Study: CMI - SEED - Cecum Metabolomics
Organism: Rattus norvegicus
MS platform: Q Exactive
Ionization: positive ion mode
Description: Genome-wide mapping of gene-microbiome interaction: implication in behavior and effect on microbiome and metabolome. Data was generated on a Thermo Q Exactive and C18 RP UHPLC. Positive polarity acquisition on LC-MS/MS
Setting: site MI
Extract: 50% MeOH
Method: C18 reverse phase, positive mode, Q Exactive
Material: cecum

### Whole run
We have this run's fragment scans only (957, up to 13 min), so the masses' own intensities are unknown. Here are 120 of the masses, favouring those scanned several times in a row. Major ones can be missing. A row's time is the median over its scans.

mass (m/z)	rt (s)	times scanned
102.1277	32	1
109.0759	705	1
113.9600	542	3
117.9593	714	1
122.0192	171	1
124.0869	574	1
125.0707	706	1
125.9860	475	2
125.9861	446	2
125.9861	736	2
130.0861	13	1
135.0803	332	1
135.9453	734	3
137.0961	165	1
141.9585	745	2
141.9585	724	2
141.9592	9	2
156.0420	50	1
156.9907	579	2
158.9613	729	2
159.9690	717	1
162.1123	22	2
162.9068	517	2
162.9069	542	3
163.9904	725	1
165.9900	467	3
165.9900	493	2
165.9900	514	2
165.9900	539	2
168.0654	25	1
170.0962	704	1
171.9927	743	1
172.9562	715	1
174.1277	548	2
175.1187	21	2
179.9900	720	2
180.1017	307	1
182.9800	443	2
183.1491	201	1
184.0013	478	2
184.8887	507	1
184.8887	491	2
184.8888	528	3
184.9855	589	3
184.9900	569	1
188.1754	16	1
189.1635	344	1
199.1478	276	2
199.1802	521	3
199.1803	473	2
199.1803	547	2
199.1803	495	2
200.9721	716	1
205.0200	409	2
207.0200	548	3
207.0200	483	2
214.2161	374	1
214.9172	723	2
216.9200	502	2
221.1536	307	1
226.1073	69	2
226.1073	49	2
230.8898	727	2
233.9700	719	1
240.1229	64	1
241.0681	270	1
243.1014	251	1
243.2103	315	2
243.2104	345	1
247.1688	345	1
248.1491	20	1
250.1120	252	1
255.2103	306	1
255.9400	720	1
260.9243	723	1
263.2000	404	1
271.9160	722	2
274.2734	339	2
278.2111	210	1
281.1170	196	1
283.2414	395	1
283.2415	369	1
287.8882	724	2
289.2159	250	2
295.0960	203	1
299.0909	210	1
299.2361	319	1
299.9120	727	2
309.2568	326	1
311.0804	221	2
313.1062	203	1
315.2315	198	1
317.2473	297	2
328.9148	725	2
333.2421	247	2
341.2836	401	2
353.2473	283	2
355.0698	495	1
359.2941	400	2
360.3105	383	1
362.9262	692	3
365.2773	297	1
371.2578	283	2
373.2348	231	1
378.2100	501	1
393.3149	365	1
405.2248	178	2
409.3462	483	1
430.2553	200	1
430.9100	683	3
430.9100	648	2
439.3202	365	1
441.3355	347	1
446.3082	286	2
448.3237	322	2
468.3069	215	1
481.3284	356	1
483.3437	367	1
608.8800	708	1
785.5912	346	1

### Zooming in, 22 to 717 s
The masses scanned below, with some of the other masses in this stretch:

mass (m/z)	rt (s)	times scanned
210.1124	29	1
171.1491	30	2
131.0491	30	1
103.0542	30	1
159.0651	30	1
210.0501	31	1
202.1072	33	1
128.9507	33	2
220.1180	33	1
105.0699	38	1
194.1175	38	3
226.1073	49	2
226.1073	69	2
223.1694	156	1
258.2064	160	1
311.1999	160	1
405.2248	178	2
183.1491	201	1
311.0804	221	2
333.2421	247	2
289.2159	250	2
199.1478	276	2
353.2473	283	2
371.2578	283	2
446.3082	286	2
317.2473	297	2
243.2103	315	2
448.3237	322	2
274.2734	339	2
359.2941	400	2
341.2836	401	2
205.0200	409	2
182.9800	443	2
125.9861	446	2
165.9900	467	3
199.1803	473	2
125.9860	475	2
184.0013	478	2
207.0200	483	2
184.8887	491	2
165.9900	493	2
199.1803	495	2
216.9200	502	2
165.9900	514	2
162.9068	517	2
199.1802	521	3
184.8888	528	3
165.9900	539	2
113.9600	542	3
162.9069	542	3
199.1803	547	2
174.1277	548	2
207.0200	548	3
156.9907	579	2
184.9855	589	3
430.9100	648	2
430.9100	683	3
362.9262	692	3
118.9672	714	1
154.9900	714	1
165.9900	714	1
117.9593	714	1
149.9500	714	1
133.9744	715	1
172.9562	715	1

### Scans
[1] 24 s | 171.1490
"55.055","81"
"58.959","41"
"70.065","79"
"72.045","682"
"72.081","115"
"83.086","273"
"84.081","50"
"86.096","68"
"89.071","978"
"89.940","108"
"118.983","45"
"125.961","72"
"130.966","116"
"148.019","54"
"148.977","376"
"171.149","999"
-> Ion C9H19N2O+, likely [M+H]+ of C9H18N2O; structure open. Estimated probability 0.88.
Fragment ions:
  171.149: C9H19N2O+ precursor
  89.071: C3H9N2O+ (C6H10 lost)
  86.096: C5H12N+ (C4H7NO lost)
  84.081: C5H10N+ (C4H9NO lost)
  83.086: C6H11+ (C3H8N2O lost)
  72.081: C4H10N+ (C5H9NO lost)
  72.045: C3H6NO+ (C6H13N lost)
  70.065: C4H8N+
  55.055: C4H7+
Structure candidates for C9H18N2O [M+H]+, most likely first:
  3-Cyclohexyl-1,1-dimethylurea, CN(C)C(=O)NC1CCCCC1: 27%
  none of these: 73%

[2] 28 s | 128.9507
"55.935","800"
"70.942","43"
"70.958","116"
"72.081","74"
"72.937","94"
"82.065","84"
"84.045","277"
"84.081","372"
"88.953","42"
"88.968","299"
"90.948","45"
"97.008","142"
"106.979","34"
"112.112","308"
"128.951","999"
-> Likely inorganic or metal-containing ion. Estimated probability 0.80.

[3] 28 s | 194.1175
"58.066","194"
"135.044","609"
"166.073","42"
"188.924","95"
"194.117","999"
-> [M]+ of C11H16NO2; best candidate, uncertain: (4-carboxyphenyl)methyl-trimethylazanium, C[N+](C)(C)Cc1ccc(C(=O)O)cc1. Estimated probability 0.56.
Fragment ions:
  194.117: C11H16NO2+ precursor
  135.044: C8H7O2+ (C3H9N lost)
  58.066: C3H8N+
Structure candidates for C11H16NO2 [M]+, most likely first:
  (4-carboxyphenyl)methyl-trimethylazanium, C[N+](C)(C)Cc1ccc(C(=O)O)cc1: 56%
  (3-carboxyphenyl)methyl-trimethylazanium, C[N+](C)(C)Cc1cccc(C(=O)O)c1: 6%
  none of these: 38%

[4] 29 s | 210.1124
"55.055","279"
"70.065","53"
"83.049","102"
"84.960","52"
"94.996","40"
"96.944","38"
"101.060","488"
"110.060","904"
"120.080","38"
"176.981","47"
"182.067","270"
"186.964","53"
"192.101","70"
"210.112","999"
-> Ion formula probably C11H16NO3+. Estimated probability 0.54.
Fragment ions:
  210.112: C11H16NO3+ precursor
  192.101: C11H14NO2+ (H2O lost)
  120.080: C8H10N+ (C3H6O3 lost)
  110.060: C6H8NO+
  101.060: C5H9O2+
  83.049: C5H7O+
  70.065: C4H8N+
  55.055: C4H7+

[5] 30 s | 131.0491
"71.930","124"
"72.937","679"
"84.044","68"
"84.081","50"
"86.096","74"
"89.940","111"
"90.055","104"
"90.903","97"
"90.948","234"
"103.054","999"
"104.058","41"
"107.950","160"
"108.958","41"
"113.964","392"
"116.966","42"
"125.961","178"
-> Composition C9H7O+; not identified further. Much of the strong signal is not assigned to this ion.

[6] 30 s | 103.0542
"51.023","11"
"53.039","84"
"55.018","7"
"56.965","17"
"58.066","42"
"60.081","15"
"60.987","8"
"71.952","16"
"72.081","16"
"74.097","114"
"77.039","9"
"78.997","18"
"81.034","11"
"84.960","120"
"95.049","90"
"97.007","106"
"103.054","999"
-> Composition C8H7+; not identified further. A better scan would help confirm this.

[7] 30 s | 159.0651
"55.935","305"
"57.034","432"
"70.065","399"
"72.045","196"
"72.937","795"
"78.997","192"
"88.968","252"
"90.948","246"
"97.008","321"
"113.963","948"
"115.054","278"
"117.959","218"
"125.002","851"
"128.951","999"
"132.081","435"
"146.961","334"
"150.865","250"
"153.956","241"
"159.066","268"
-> By mass alone: 57.034 C3H5O+.

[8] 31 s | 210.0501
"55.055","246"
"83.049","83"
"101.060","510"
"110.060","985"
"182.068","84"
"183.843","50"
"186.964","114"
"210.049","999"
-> By mass alone: 110.060 C6H8NO+, 83.049 C5H7O+.

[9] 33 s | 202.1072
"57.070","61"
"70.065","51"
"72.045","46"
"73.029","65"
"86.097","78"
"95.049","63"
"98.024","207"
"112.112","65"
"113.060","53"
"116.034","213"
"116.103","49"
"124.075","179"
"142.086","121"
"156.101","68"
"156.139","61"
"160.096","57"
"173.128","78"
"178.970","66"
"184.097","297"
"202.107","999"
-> Composition C9H16NO4+; not identified further. Estimated probability 1.00. Class: Organooxygen compounds.
Fragment ions:
  202.107: C9H16NO4+ precursor
  184.097: C9H14NO3+ (H2O lost)
  160.096: C7H14NO3+ (C2H2O lost)
  156.101: C8H14NO2+ (CH2O2 lost)
  142.086: C7H12NO2+ (C2H4O2 lost)
  124.075: C7H10NO+ (C2H6O3 lost)
  116.034: C4H6NO3+ (C5H10O lost)
  113.060: C6H9O2+ (C3H7NO2 lost)
  112.112: C7H14N+ (C2H2O4 lost)
  98.024: C4H4NO2+
  95.049: C6H7O+
  86.097: C5H12N+
  73.029: C3H5O2+
  72.045: C3H6NO+
  70.065: C4H8N+
  57.070: C4H9+

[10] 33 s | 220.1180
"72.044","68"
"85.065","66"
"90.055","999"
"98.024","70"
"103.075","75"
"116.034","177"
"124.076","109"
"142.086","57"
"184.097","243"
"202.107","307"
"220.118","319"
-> Level 2: pantothenic acid | C9H17NO5 | [M+H]+ | C(CNC(=O)C(O)C(C)(C)CO)C(=O)O No standard was run, so an isomer is possible. Class: Organic oxygen compounds > Organooxygen compounds.
Fragment ions:
  220.118: C9H18NO5+ precursor
  202.107: C9H16NO4+ (H2O lost)
  184.097: C9H14NO3+ (2 H2O lost)
  142.086: C7H12NO2+ (C2H6O3 lost)
  124.076: C7H10NO+
  116.034: C4H6NO3+ (*C(=O)NCCC(=O)O)
  103.075: C5H11O2+ (*C(O)C(C)(C)CO)
  98.024: C4H4NO2+
  90.055: C3H8NO2+
  85.065: C5H9O+
  72.044: C3H6NO+

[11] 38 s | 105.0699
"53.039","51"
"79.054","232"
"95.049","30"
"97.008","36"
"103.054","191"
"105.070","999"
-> Composition C8H9+; not identified further. Estimated probability 1.00.
Fragment ions:
  105.070: C8H9+ precursor
  79.054: C6H7+ (C2H2 lost)
  53.039: C4H5+ (C4H4 lost)

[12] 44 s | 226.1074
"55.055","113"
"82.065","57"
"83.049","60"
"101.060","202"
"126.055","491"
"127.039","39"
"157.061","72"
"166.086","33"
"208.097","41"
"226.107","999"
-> Ion formula probably C11H16NO4+. Estimated probability 0.63.
Fragment ions:
  226.107: C11H16NO4+ precursor
  208.097: C11H14NO3+ (H2O lost)
  166.086: C9H12NO2+ (C2H4O2 lost)
  127.039: C6H7O3+ (C5H9NO lost)
  126.055: C6H8NO2+
  101.060: C5H9O2+
  83.049: C5H7O+
  82.065: C5H8N+
  55.055: C4H7+
Structure candidates for C11H15NO4 [M+H]+, most likely first:
  5-(3-hydroxy-2-methyl-4-oxo-1-pyridinyl)pentanoic acid, Cc1c(O)c(=O)ccn1CCCCC(=O)O: 35%
  none of these: 65%

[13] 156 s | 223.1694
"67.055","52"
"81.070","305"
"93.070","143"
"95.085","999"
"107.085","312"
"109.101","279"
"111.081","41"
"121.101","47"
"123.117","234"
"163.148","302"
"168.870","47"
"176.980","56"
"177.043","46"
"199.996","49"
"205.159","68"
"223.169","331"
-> Composition C14H23O2+; not identified further. Estimated probability 1.00.
Fragment ions:
  223.169: C14H23O2+ precursor
  205.159: C14H21O+ (H2O lost)
  163.148: C12H19+ (C2H4O2 lost)
  123.117: C9H15+
  121.101: C9H13+
  111.081: C7H11O+
  109.101: C8H13+
  107.085: C8H11+
  95.085: C7H11+
  93.070: C7H9+
  81.070: C6H9+
  67.055: C5H7+

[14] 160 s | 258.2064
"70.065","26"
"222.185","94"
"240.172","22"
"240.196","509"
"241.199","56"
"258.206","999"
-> Ion C14H28NO3+, likely [M+H]+ of C14H27NO3; structure open. Estimated probability 0.94.
Fragment ions:
  258.206: C14H28NO3+ precursor
  240.196: C14H26NO2+ (H2O lost)
  222.185: C14H24NO+ (2 H2O lost)
  70.065: C4H8N+
Structure candidates for C14H27NO3 [M+H]+, most likely first:
  CC1NC(CCCCCCCC(=O)O)CCC1O: 21%
  none of these: 79%

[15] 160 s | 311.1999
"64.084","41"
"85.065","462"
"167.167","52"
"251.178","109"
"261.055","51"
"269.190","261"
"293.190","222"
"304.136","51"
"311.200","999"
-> Composition C21H27O2+; not identified further. Estimated probability 0.96.
Fragment ions:
  311.200: C21H27O2+ precursor
  293.190: C21H25O+ (H2O lost)
  269.190: C19H25O+ (C2H2O lost)
  251.178: C19H23+ (C2H4O2 lost)
  85.065: C5H9O+
Structure candidates, most likely first:
  CC(=O)C1CCC2C3=CCC4=CC(=O)CCC4(C)C3=CCC12C as [M+H]+: 6%
  CC(=O)C1CCC2(O)C3C=CC4=CC(=O)CCC4(C)C3CCC12C as [M+H-H2O]+: 6%
  12ss-Hydroxy-pregna-4,6-dien-3,20-dion, CC(=O)C1CCC2C3C=CC4=CC(=O)CCC4(C)C3CC(O)C12C as [M+H-H2O]+: 3%
  none of these: 85%

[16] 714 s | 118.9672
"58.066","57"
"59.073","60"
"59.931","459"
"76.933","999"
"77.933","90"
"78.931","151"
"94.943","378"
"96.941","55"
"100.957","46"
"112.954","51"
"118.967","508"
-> Likely inorganic or metal-containing ion. Estimated probability 0.80.

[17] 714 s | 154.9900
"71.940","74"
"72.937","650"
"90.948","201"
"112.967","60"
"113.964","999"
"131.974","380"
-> Likely inorganic or metal-containing ion. Estimated probability 0.80.

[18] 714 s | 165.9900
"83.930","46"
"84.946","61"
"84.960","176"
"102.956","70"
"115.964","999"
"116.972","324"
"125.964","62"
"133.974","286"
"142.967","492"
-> Likely inorganic or metal-containing ion. Estimated probability 0.80.

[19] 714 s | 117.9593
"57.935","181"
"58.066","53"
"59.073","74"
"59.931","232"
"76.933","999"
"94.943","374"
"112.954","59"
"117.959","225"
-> Likely inorganic or metal-containing ion. Estimated probability 0.80.

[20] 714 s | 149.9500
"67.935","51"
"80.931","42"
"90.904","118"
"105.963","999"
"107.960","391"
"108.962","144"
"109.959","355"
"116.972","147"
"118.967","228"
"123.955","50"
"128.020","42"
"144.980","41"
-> Likely inorganic or metal-containing ion. Estimated probability 0.80.

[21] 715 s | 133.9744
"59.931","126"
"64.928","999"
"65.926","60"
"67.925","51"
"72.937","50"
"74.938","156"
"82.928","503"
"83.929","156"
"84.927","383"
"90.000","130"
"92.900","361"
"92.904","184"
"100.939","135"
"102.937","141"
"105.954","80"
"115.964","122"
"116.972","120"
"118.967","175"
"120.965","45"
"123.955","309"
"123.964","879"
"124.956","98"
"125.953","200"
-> Likely inorganic or metal-containing ion. Estimated probability 0.80.

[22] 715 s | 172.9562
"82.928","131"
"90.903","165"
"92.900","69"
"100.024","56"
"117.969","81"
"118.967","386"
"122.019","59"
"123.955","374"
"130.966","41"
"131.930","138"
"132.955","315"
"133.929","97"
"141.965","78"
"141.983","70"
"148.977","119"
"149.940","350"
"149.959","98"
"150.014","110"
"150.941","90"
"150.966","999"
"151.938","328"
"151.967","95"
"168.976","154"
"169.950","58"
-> Likely inorganic or metal-containing ion. Estimated probability 0.80.

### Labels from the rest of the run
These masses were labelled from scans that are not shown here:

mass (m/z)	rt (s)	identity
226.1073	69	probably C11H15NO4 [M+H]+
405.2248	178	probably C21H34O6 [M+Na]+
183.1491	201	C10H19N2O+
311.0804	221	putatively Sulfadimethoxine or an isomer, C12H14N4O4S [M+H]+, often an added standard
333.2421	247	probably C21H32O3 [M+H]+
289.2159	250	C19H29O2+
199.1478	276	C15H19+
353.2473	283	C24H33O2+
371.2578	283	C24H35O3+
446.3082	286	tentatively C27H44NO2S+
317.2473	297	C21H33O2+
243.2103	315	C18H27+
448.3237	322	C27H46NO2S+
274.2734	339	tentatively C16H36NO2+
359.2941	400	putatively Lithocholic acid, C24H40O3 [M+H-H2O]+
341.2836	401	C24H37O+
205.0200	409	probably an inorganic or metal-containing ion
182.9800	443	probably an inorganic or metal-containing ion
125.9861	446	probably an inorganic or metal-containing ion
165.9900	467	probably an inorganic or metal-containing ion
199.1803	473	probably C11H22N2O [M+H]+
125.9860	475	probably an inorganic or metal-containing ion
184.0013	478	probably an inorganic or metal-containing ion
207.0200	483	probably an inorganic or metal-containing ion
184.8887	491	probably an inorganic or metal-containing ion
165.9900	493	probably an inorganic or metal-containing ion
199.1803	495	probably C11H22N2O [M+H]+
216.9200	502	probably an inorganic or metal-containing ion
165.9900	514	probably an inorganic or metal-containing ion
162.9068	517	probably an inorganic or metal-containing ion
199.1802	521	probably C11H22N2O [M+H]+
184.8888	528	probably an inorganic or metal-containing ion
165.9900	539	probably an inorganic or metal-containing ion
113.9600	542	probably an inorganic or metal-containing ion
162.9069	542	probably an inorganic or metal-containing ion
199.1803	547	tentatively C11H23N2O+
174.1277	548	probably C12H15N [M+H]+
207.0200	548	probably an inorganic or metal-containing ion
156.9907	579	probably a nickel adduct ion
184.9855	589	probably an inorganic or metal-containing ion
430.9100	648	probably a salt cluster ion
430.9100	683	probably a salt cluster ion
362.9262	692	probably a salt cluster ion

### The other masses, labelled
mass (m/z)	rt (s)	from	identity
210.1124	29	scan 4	tentatively C11H16NO3+
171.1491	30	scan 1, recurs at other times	probably C9H18N2O [M+H]+ (perhaps background, or a peak's tail)
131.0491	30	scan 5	probably C9H7O+ (the spectrum may be mixed)
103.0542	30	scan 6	probably C8H7+
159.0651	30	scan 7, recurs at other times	unknown (perhaps background, or a peak's tail)
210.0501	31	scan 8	unknown
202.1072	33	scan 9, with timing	probably [M+H-H2O]+ of the molecule that gives 220.1180 (putatively pantothenic acid)
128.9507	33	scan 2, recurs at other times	probably an inorganic or metal-containing ion (perhaps background, or a peak's tail)
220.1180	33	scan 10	putatively pantothenic acid, C9H17NO5 [M+H]+
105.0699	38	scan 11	C8H9+
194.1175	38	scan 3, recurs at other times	tentatively (4-carboxyphenyl)methyl-trimethylazanium, C11H16NO2 [M]+, usually a lab contaminant (perhaps background, or a peak's tail)
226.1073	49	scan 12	tentatively C11H16NO4+
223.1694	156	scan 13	C14H23O2+
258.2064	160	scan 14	probably C14H27NO3 [M+H]+
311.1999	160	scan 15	C21H27O2+
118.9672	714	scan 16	probably an inorganic or metal-containing ion
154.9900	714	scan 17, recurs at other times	probably an inorganic or metal-containing ion (perhaps background, or a peak's tail)
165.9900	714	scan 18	probably an inorganic or metal-containing ion
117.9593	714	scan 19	probably an inorganic or metal-containing ion
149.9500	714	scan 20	probably an inorganic or metal-containing ion
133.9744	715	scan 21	probably an inorganic or metal-containing ion
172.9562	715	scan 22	probably an inorganic or metal-containing ion

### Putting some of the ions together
- At 33 s, 2 masses probably come from one molecule, putatively pantothenic acid (C9H17NO5): 220.1180 [M+H]+ and 202.1072 [M+H-H2O]+.